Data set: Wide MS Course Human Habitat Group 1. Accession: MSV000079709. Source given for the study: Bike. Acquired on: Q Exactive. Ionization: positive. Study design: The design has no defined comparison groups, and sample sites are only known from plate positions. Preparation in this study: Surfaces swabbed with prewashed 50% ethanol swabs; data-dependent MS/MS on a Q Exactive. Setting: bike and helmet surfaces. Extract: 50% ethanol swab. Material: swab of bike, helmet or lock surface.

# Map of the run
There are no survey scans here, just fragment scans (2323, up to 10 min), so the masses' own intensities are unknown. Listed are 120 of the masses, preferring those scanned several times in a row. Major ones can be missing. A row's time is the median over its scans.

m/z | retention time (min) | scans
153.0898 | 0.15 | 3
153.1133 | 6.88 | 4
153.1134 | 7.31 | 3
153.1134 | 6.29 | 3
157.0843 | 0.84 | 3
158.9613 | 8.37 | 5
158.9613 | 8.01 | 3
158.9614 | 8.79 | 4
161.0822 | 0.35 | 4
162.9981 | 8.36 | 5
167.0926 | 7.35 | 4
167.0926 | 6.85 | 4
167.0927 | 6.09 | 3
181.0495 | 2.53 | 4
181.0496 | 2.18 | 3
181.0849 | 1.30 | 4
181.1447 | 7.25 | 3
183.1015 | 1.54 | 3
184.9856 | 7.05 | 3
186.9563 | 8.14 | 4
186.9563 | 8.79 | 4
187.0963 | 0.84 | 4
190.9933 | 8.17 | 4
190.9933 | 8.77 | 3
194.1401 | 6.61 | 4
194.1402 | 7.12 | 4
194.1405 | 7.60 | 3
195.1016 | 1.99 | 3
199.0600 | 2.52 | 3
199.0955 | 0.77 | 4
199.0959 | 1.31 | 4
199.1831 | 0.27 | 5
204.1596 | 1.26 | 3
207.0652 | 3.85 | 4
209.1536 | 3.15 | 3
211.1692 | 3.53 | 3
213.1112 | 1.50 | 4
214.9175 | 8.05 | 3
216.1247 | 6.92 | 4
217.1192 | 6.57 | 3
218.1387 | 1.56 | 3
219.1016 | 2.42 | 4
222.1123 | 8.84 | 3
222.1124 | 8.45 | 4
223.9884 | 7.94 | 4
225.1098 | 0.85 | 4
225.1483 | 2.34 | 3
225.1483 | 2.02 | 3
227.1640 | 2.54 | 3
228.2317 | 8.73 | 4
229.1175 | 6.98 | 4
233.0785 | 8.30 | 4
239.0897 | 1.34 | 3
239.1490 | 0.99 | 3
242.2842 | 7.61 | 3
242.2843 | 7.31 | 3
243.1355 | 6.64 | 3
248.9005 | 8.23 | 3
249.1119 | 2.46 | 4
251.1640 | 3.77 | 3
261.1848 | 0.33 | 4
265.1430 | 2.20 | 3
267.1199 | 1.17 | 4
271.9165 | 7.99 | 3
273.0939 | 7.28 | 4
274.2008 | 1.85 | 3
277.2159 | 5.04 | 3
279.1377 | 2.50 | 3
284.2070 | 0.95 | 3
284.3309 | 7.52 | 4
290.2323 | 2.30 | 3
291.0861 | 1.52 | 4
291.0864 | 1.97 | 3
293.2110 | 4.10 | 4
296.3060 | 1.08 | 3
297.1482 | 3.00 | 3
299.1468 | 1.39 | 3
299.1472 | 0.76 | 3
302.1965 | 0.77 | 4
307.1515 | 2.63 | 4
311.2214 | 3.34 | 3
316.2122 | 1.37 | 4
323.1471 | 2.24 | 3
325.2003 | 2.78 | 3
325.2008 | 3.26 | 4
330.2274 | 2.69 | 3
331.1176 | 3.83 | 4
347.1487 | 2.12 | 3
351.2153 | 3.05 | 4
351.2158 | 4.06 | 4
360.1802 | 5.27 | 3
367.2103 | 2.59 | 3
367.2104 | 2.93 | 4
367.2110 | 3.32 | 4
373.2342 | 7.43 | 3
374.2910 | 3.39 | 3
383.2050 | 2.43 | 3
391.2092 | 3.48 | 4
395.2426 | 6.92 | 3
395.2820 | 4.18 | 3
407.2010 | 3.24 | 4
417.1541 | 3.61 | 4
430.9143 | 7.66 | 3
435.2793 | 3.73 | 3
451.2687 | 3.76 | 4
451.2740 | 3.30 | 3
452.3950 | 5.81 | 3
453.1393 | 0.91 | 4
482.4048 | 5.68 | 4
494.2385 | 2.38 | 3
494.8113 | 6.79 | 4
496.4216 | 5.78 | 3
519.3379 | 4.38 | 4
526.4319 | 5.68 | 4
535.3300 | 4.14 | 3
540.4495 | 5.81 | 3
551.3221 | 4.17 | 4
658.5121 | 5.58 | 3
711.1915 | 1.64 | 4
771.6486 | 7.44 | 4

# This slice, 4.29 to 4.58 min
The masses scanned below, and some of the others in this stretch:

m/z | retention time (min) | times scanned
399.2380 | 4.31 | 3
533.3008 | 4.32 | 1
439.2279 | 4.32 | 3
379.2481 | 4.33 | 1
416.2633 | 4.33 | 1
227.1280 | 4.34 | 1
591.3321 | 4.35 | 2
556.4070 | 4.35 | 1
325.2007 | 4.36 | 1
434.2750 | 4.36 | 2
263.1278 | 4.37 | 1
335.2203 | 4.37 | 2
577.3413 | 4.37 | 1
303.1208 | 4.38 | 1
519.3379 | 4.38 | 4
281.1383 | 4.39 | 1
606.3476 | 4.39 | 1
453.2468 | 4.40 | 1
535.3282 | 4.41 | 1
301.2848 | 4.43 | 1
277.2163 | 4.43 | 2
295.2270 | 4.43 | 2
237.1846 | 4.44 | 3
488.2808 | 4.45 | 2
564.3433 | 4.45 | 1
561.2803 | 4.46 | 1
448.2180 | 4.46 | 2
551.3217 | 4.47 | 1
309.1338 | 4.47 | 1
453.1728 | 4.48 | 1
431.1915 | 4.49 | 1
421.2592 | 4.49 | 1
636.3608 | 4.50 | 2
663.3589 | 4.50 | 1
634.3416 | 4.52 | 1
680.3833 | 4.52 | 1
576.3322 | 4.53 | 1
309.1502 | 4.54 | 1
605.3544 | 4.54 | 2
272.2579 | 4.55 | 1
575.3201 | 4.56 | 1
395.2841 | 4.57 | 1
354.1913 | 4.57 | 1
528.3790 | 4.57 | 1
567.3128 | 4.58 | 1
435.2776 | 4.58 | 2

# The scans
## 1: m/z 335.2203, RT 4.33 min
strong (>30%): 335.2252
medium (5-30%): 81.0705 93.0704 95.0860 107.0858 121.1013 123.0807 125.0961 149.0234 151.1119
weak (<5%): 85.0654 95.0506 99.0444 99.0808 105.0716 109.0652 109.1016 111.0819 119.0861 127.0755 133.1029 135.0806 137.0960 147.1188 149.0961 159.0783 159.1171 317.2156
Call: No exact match. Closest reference: FA 18:3;O2 ([M+H-H2O]+ 293.2111), shifted by +42.0106 (+C2H2O). That gives C20H31O4+. Treat the relationship as a lead only.
Peak formulas, by exact mass:
  335.2252: C20H31O4+ (precursor)
  159.1171: C12H15+
  151.1119: C10H15O+
  149.0961: C10H13O+
  137.0960: C9H13O+
  127.0755: C7H11O2+
  119.0861: C9H11+
  109.1016: C8H13+
  109.0652: C7H9O+
  107.0858: C8H11+
  99.0444: C5H7O2+
  95.0860: C7H11+
  93.0704: C7H9+
  85.0654: C5H9O+
  81.0705: C6H9+

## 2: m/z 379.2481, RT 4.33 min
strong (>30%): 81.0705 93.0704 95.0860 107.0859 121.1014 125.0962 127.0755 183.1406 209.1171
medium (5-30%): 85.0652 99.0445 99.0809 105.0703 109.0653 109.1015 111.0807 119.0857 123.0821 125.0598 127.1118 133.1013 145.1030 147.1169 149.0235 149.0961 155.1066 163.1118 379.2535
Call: Likely formula C22H34O5 ([M+H]+, ion C22H35O5+). (p = 0.84).
Peak formulas, by exact mass:
  209.1171: C12H17O3+
  163.1118: C11H15O+
  155.1066: C9H15O2+
  149.0961: C10H13O+
  149.0235: C8H5O3+
  147.1169: C11H15+
  133.1013: C10H13+
  127.1118: C8H15O+
  127.0755: C7H11O2+
  125.0598: C7H9O2+
  119.0857: C9H11+
  111.0807: C7H11O+
  109.1015: C8H13+
  109.0653: C7H9O+
  107.0859: C8H11+
  105.0703: C8H9+
  99.0809: C6H11O+
  99.0445: C5H7O2+
  95.0860: C7H11+
  93.0704: C7H9+
  85.0652: C5H9O+
  81.0705: C6H9+

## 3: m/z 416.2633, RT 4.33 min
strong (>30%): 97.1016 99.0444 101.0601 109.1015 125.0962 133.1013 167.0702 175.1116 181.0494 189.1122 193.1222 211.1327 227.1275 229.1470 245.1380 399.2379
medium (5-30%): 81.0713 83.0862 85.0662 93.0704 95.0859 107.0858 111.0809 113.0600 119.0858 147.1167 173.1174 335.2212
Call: Likely formula C21H34O7 ([M+NH4]+, ion C21H38NO7+). (p = 0.85).
Peak formulas, by exact mass:
  399.2379: C21H35O7+ (NH3 lost)
  335.2212: C20H31O4+
  245.1380: C12H21O5+
  227.1275: C12H19O4+
  211.1327: C12H19O3+
  193.1222: C12H17O2+
  189.1122: C9H17O4+
  181.0494: C9H9O4+
  175.1116: C12H15O+
  173.1174: C9H17O3+
  167.0702: C9H11O3+
  147.1167: C11H15+
  133.1013: C10H13+
  119.0858: C9H11+
  113.0600: C6H9O2+
  111.0809: C7H11O+
  109.1015: C8H13+
  107.0858: C8H11+
  101.0601: C5H9O2+
  99.0444: C5H7O2+
  97.1016: C7H13+
  95.0859: C7H11+
  93.0704: C7H9+
  83.0862: C6H11+

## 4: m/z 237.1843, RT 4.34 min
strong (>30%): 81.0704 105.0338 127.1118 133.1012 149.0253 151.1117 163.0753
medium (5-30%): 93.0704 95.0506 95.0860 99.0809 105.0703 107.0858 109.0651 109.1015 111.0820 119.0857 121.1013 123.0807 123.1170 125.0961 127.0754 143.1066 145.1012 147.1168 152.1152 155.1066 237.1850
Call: Likely formula C15H24O2 ([M+H]+, ion C15H25O2+). (p = 0.88).
Peak formulas, by exact mass:
  237.1850: C15H25O2+ (precursor)
  155.1066: C9H15O2+ (C6H10 lost)
  151.1117: C10H15O+ (C5H10O lost)
  147.1168: C11H15+ (C4H10O2 lost)
  143.1066: C8H15O2+ (C7H10 lost)
  133.1012: C10H13+
  127.1118: C8H15O+
  127.0754: C7H11O2+
  123.1170: C9H15+
  119.0857: C9H11+
  109.1015: C8H13+
  109.0651: C7H9O+
  107.0858: C8H11+
  105.0703: C8H9+
  105.0338: C7H5O+
  99.0809: C6H11O+
  95.0860: C7H11+
  93.0704: C7H9+
  81.0704: C6H9+

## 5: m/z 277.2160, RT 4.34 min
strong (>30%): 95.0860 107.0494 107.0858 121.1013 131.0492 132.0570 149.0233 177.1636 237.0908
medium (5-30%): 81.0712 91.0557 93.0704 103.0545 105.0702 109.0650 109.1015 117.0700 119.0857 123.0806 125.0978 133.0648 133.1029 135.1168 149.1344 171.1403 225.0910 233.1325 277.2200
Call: Ion formula C18H29O2+; adduct and structure open. (p = 1.00).
Peak formulas, by exact mass:
  177.1636: C13H21+
  135.1168: C10H15+
  133.0648: C9H9O+
  132.0570: C9H8O+•
  131.0492: C9H7O+
  119.0857: C9H11+
  117.0700: C9H9+
  109.1015: C8H13+
  109.0650: C7H9O+
  107.0858: C8H11+
  107.0494: C7H7O+
  105.0702: C8H9+
  103.0545: C8H7+
  95.0860: C7H11+
  93.0704: C7H9+

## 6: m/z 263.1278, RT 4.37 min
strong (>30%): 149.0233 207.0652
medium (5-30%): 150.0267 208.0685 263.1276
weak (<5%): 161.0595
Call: Ion formula C15H19O4+; adduct and structure open. (p = 1.00).
Peak formulas, by exact mass:
  263.1276: C15H19O4+ (precursor)
  207.0652: C11H11O4+ (C4H8 lost)
  149.0233: C8H5O3+

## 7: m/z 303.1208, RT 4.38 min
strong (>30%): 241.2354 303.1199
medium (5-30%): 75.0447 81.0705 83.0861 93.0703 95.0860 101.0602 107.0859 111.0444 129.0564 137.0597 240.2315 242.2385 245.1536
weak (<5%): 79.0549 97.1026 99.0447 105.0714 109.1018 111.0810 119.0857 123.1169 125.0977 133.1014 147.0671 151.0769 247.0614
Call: Tentative composition C15H20NaO5+. (p = 0.58).
Peak formulas, by exact mass:
  303.1199: C15H20NaO5+ (precursor)
  137.0597: C8H9O2+
  133.1014: C10H13+
  123.1169: C9H15+
  119.0857: C9H11+
  111.0810: C7H11O+
  111.0444: C6H7O2+
  109.1018: C8H13+
  107.0859: C8H11+
  101.0602: C5H9O2+
  99.0447: C5H7O2+
  95.0860: C7H11+
  93.0703: C7H9+
  83.0861: C6H11+
  81.0705: C6H9+
  79.0549: C6H7+
  75.0447: C3H7O2+

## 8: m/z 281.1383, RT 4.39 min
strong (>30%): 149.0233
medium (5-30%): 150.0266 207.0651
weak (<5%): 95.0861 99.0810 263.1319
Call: Level 3: related to the [M+H]+ ion of Dibutyl phthalate, CCCCOC(=O)c1ccccc1C(=O)OCCCC, with +O -CH2 (+1.9793 Da). Likely C15H20O5, observed as [M+H]+. The scaffold is a hypothesis.
Peak formulas, by exact mass:
  207.0651: C11H11O4+ (C4H10O lost)
  149.0233: C8H5O3+

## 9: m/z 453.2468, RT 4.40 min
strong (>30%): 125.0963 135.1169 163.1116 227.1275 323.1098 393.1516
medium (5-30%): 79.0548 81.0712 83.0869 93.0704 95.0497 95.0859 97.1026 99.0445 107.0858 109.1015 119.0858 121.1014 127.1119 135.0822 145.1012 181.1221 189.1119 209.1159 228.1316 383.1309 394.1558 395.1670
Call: The ion at 227.1275 would be the monomer if this is a proton-bound dimer. Low-mass fragments fit 163.1116 C11H15O+, 145.1012 C11H13+, 135.1169 C10H15+, 127.1119 C8H15O+, 119.0858 C9H11+, 109.1015 C8H13+, 107.0858 C8H11+, 99.0445 C5H7O2+, 95.0859 C7H11+, 95.0497 C6H7O+, 93.0704 C7H9+, 79.0548 C6H7+.

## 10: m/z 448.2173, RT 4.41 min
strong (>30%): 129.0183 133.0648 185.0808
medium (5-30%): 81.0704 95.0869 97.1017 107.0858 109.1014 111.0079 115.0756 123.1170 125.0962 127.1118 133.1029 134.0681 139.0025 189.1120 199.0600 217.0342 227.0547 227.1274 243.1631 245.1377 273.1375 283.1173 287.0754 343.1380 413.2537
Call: Likely formula C20H30O10 ([M+NH4]+, ion C20H34NO10+). (p = 0.95).
Peak formulas, by exact mass:
  343.1380: C16H23O8+
  287.0754: C12H15O8+
  283.1173: C14H19O6+
  245.1377: C12H21O5+
  227.1274: C12H19O4+
  227.0547: C10H11O6+
  217.0342: C8H9O7+
  199.0600: C9H11O5+
  189.1120: C9H17O4+
  185.0808: C9H13O4+
  133.0648: C9H9O+
  129.0183: C5H5O4+
  127.1118: C8H15O+
  123.1170: C9H15+
  115.0756: C6H11O2+
  111.0079: C5H3O3+
  109.1014: C8H13+
  107.0858: C8H11+
  97.1017: C7H13+
  81.0704: C6H9+

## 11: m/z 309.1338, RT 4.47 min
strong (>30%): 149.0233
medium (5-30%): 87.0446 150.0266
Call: Likely formula C16H20O6 ([M+H]+, ion C16H21O6+). (p = 0.98).
Peak formulas, by exact mass:
  149.0233: C8H5O3+
  87.0446: C4H7O2+

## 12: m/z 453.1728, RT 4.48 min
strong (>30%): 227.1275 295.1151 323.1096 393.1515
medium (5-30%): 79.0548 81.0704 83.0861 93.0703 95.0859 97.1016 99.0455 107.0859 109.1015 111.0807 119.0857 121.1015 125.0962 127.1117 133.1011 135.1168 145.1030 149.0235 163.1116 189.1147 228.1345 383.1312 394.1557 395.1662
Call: Elutes with scan 10, and the two masses fit one molecule, C20H30O10, as [M+NH4]+ there and [M+Na]+ here. Going by this scan only: Neutral losses: C2H4O2 to 393.1515. Low-mass fragments fit 163.1116 C11H15O+, 135.1168 C10H15+, 133.1011 C10H13+, 127.1117 C8H15O+, 119.0857 C9H11+, 111.0807 C7H11O+, 109.1015 C8H13+, 107.0859 C8H11+, 97.1016 C7H13+, 95.0859 C7H11+, 93.0703 C7H9+, 83.0861 C6H11+, 81.0704 C6H9+, 79.0548 C6H7+.

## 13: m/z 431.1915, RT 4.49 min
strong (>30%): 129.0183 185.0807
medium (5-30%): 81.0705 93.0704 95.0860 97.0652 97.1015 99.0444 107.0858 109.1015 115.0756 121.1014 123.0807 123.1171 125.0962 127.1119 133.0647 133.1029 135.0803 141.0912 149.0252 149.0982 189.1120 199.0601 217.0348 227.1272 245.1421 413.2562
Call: Elutes with scan 10, and the two masses fit one molecule, C20H30O10, as [M+NH4]+ there and [M+H]+ here. The ion is then C20H31O10+.
Peak formulas, by exact mass:
  227.1272: C12H19O4+
  217.0348: C8H9O7+
  199.0601: C9H11O5+
  189.1120: C9H17O4+
  185.0807: C9H13O4+
  141.0912: C8H13O2+
  133.0647: C9H9O+
  129.0183: C5H5O4+
  127.1119: C8H15O+
  123.1171: C9H15+
  115.0756: C6H11O2+
  109.1015: C8H13+
  107.0858: C8H11+
  99.0444: C5H7O2+
  97.1015: C7H13+
  97.0652: C6H9O+
  95.0860: C7H11+
  93.0704: C7H9+
  81.0705: C6H9+

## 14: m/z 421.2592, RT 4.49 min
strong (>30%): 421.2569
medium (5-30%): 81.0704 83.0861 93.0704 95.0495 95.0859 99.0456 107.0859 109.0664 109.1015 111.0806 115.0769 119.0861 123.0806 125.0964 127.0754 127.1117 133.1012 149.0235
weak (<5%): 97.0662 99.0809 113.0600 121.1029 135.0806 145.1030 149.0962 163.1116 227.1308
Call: Ion formula C24H37O6+; adduct and structure open. (p = 0.96).
Peak formulas, by exact mass:
  421.2569: C24H37O6+ (precursor)
  163.1116: C11H15O+
  149.0962: C10H13O+
  149.0235: C8H5O3+
  133.1012: C10H13+
  127.1117: C8H15O+
  127.0754: C7H11O2+
  119.0861: C9H11+
  113.0600: C6H9O2+
  111.0806: C7H11O+
  109.1015: C8H13+
  107.0859: C8H11+
  99.0809: C6H11O+
  95.0859: C7H11+
  95.0495: C6H7O+
  93.0704: C7H9+
  83.0861: C6H11+
  81.0704: C6H9+

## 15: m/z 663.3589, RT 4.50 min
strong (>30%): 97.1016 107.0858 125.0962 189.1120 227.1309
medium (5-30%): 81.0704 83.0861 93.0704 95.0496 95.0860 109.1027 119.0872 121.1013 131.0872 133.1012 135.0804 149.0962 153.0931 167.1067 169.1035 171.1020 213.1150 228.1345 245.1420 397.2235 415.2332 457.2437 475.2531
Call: Likely formula C32H54O14 ([M+H]+, ion C32H55O14+). (p = 0.89).
Peak formulas, by exact mass:
  475.2531: C23H39O10+
  457.2437: C23H37O9+
  415.2332: C21H35O8+
  397.2235: C21H33O7+
  189.1120: C9H17O4+
  171.1020: C9H15O3+
  167.1067: C10H15O2+
  149.0962: C10H13O+
  133.1012: C10H13+
  107.0858: C8H11+
  97.1016: C7H13+
  95.0860: C7H11+
  95.0496: C6H7O+
  93.0704: C7H9+
  83.0861: C6H11+
  81.0704: C6H9+

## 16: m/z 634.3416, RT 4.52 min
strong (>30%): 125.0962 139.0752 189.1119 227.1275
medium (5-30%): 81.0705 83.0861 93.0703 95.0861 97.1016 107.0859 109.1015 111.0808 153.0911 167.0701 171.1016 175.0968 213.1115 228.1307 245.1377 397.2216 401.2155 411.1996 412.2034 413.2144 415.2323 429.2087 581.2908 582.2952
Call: Tentative composition C30H52NO13+. (p = 0.69).
Peak formulas, by exact mass:
  415.2323: C21H35O8+
  401.2155: C20H33O8+
  397.2216: C21H33O7+
  245.1377: C12H21O5+
  227.1275: C12H19O4+
  213.1115: C11H17O4+
  189.1119: C9H17O4+
  175.0968: C8H15O4+
  171.1016: C9H15O3+
  167.0701: C9H11O3+
  153.0911: C9H13O2+
  139.0752: C8H11O2+
  111.0808: C7H11O+
  109.1015: C8H13+
  107.0859: C8H11+
  97.1016: C7H13+
  95.0861: C7H11+
  93.0703: C7H9+
  83.0861: C6H11+
  81.0705: C6H9+

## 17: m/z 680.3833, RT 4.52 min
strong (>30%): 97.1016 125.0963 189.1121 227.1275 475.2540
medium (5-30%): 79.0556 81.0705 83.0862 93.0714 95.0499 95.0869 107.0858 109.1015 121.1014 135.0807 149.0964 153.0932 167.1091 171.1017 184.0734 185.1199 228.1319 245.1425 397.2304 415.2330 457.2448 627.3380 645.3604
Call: Comes out with scan 15, and the two masses fit one molecule, C32H54O14, as [M+H]+ there and [M+NH4]+ here. So this ion is probably C32H58NO14+.
Peak formulas, by exact mass:
  627.3380: C32H51O12+ (2 H2O + NH3 lost)
  475.2540: C23H39O10+
  457.2448: C23H37O9+
  415.2330: C21H35O8+
  227.1275: C12H19O4+
  189.1121: C9H17O4+
  185.1199: C13H15N+•
  171.1017: C9H15O3+
  149.0964: C10H13O+
  109.1015: C8H13+
  107.0858: C8H11+
  97.1016: C7H13+
  95.0499: C6H7O+
  83.0862: C6H11+
  81.0705: C6H9+

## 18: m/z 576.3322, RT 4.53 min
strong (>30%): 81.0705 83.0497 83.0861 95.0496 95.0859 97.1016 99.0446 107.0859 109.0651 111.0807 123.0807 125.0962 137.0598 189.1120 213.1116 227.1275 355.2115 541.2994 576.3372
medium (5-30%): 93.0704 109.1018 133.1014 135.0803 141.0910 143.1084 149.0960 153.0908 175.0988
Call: Candidate ion formulas, none certain: C35H46NO6+ 0.65. If C35H46NO6+: assigned ions: 355.2115 C19H31O6+, 227.1275 C12H19O4+, 213.1116 C11H17O4+, 189.1120 C9H17O4+, 153.0908 C9H13O2+, 149.0960 C10H13O+, 141.0910 C8H13O2+, 137.0598 C8H9O2+, 133.1014 C10H13+, 111.0807 C7H11O+, 109.1018 C8H13+, 109.0651 C7H9O+, 107.0859 C8H11+, 99.0446 C5H7O2+, 97.1016 C7H13+, 95.0859 C7H11+, 95.0496 C6H7O+, 93.0704 C7H9+, 83.0861 C6H11+, 83.0497 C5H7O+, 81.0705 C6H9+.

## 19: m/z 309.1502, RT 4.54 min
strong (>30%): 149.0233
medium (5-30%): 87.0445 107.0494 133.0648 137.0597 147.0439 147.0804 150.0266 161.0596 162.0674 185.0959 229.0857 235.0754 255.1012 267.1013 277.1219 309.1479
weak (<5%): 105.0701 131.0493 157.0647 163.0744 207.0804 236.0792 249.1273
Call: Likely calcium adduct ion: CaC17H26ONa+. (p = 0.52)

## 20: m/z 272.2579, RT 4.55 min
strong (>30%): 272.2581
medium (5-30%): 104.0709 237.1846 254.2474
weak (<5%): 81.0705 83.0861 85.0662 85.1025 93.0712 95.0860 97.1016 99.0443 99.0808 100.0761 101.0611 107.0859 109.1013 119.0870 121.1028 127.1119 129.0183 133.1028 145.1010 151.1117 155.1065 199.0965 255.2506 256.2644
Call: Ion formula C16H34NO2+; adduct and structure open. (p = 1.00).
Peak formulas, by exact mass:
  272.2581: C16H34NO2+ (precursor)
  254.2474: C16H32NO+ (H2O lost)
  127.1119: C8H15O+
  109.1013: C8H13+
  107.0859: C8H11+
  104.0709: C4H10NO2+
  100.0761: C5H10NO+
  99.0808: C6H11O+
  99.0443: C5H7O2+
  97.1016: C7H13+
  95.0860: C7H11+
  83.0861: C6H11+
  81.0705: C6H9+

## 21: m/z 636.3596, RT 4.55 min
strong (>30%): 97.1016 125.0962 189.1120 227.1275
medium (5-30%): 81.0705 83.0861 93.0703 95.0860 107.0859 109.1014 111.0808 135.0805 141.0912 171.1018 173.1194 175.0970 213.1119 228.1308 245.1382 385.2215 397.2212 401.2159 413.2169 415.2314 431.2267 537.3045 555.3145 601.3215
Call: Likely formula C30H50O13 ([M+NH4]+, ion C30H54NO13+). (p = 0.98).
Peak formulas, by exact mass:
  601.3215: C30H49O12+ (H2O + NH3 lost)
  555.3145: C29H47O10+
  537.3045: C29H45O9+
  431.2267: C21H35O9+
  415.2314: C21H35O8+
  413.2169: C21H33O8+
  401.2159: C20H33O8+
  397.2212: C21H33O7+
  385.2215: C20H33O7+
  245.1382: C12H21O5+
  227.1275: C12H19O4+
  213.1119: C11H17O4+
  189.1120: C9H17O4+
  175.0970: C8H15O4+
  173.1194: C12H15N+•
  171.1018: C9H15O3+
  141.0912: C8H13O2+
  111.0808: C7H11O+
  109.1014: C8H13+
  107.0859: C8H11+
  97.1016: C7H13+
  95.0860: C7H11+
  93.0703: C7H9+
  83.0861: C6H11+
  81.0705: C6H9+

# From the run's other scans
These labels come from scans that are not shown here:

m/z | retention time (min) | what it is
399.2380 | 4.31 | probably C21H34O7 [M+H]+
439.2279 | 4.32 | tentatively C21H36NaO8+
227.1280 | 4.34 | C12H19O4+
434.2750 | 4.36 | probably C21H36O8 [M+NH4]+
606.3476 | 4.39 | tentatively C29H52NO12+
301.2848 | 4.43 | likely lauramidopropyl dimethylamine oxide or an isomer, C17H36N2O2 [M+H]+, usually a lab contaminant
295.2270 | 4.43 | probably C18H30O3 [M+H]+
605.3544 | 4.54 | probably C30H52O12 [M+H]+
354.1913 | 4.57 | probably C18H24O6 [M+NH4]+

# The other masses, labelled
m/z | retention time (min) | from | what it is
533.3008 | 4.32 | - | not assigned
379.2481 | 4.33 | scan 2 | probably C22H34O5 [M+H]+
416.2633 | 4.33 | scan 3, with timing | probably [M+NH4]+ of the molecule that gives 399.2380 (C21H34O7)
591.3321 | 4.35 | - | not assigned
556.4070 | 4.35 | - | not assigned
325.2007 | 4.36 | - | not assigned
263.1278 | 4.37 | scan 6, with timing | probably [M+H-H2O]+ of the molecule that gives 281.1383 (C15H20O5)
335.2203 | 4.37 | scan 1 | C20H31O4+
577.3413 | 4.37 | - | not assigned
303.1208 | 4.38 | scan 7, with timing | probably [M+Na]+ of the molecule that gives 281.1383 (C15H20O5)
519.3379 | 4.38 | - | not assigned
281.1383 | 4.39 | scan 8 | probably C15H20O5 [M+H]+
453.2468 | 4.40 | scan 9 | not assigned
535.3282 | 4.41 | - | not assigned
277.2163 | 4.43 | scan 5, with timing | probably [M+H-H2O]+ of the molecule that gives 295.2270 (C18H30O3)
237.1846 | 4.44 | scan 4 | probably C15H24O2 [M+H]+
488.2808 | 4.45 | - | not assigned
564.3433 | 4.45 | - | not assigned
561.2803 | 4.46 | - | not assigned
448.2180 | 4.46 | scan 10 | probably C20H30O10 [M+NH4]+
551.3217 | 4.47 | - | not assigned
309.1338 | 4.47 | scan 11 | probably C16H20O6 [M+H]+
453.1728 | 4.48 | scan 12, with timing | probably [M+Na]+ of the molecule that gives 448.2180 (C20H30O10)
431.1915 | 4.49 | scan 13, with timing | probably [M+H]+ of the molecule that gives 448.2180 (C20H30O10)
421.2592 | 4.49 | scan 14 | C24H37O6+
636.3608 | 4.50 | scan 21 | probably C30H50O13 [M+NH4]+
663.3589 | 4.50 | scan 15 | probably C32H54O14 [M+H]+
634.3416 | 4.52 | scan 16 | tentatively C30H52NO13+
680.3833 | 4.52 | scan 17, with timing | probably [M+NH4]+ of the molecule that gives 663.3589 (C32H54O14)
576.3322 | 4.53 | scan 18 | not assigned
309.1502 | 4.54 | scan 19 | probably a calcium adduct ion
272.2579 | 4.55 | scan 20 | C16H34NO2+
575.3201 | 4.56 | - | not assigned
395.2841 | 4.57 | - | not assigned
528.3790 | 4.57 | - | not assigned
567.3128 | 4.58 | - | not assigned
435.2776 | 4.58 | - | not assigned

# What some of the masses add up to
- At 4.31 min, 2 masses probably come from one molecule, C21H34O7: 399.2380 [M+H]+ and 416.2633 [M+NH4]+.
- At 4.39 min, 3 masses probably come from one molecule, C15H20O5: 281.1383 [M+H]+, 303.1208 [M+Na]+ and 263.1278 [M+H-H2O]+.
- At 4.43 min, 2 masses probably come from one molecule, C18H30O3: 295.2270 [M+H]+ and 277.2163 [M+H-H2O]+.
- At 4.46 min, 3 masses probably come from one molecule, C20H30O10: 448.2180 [M+NH4]+, 431.1915 [M+H]+ and 453.1728 [M+Na]+.
- At 4.50 min, 2 masses probably come from one molecule, C32H54O14: 663.3589 [M+H]+ and 680.3833 [M+NH4]+.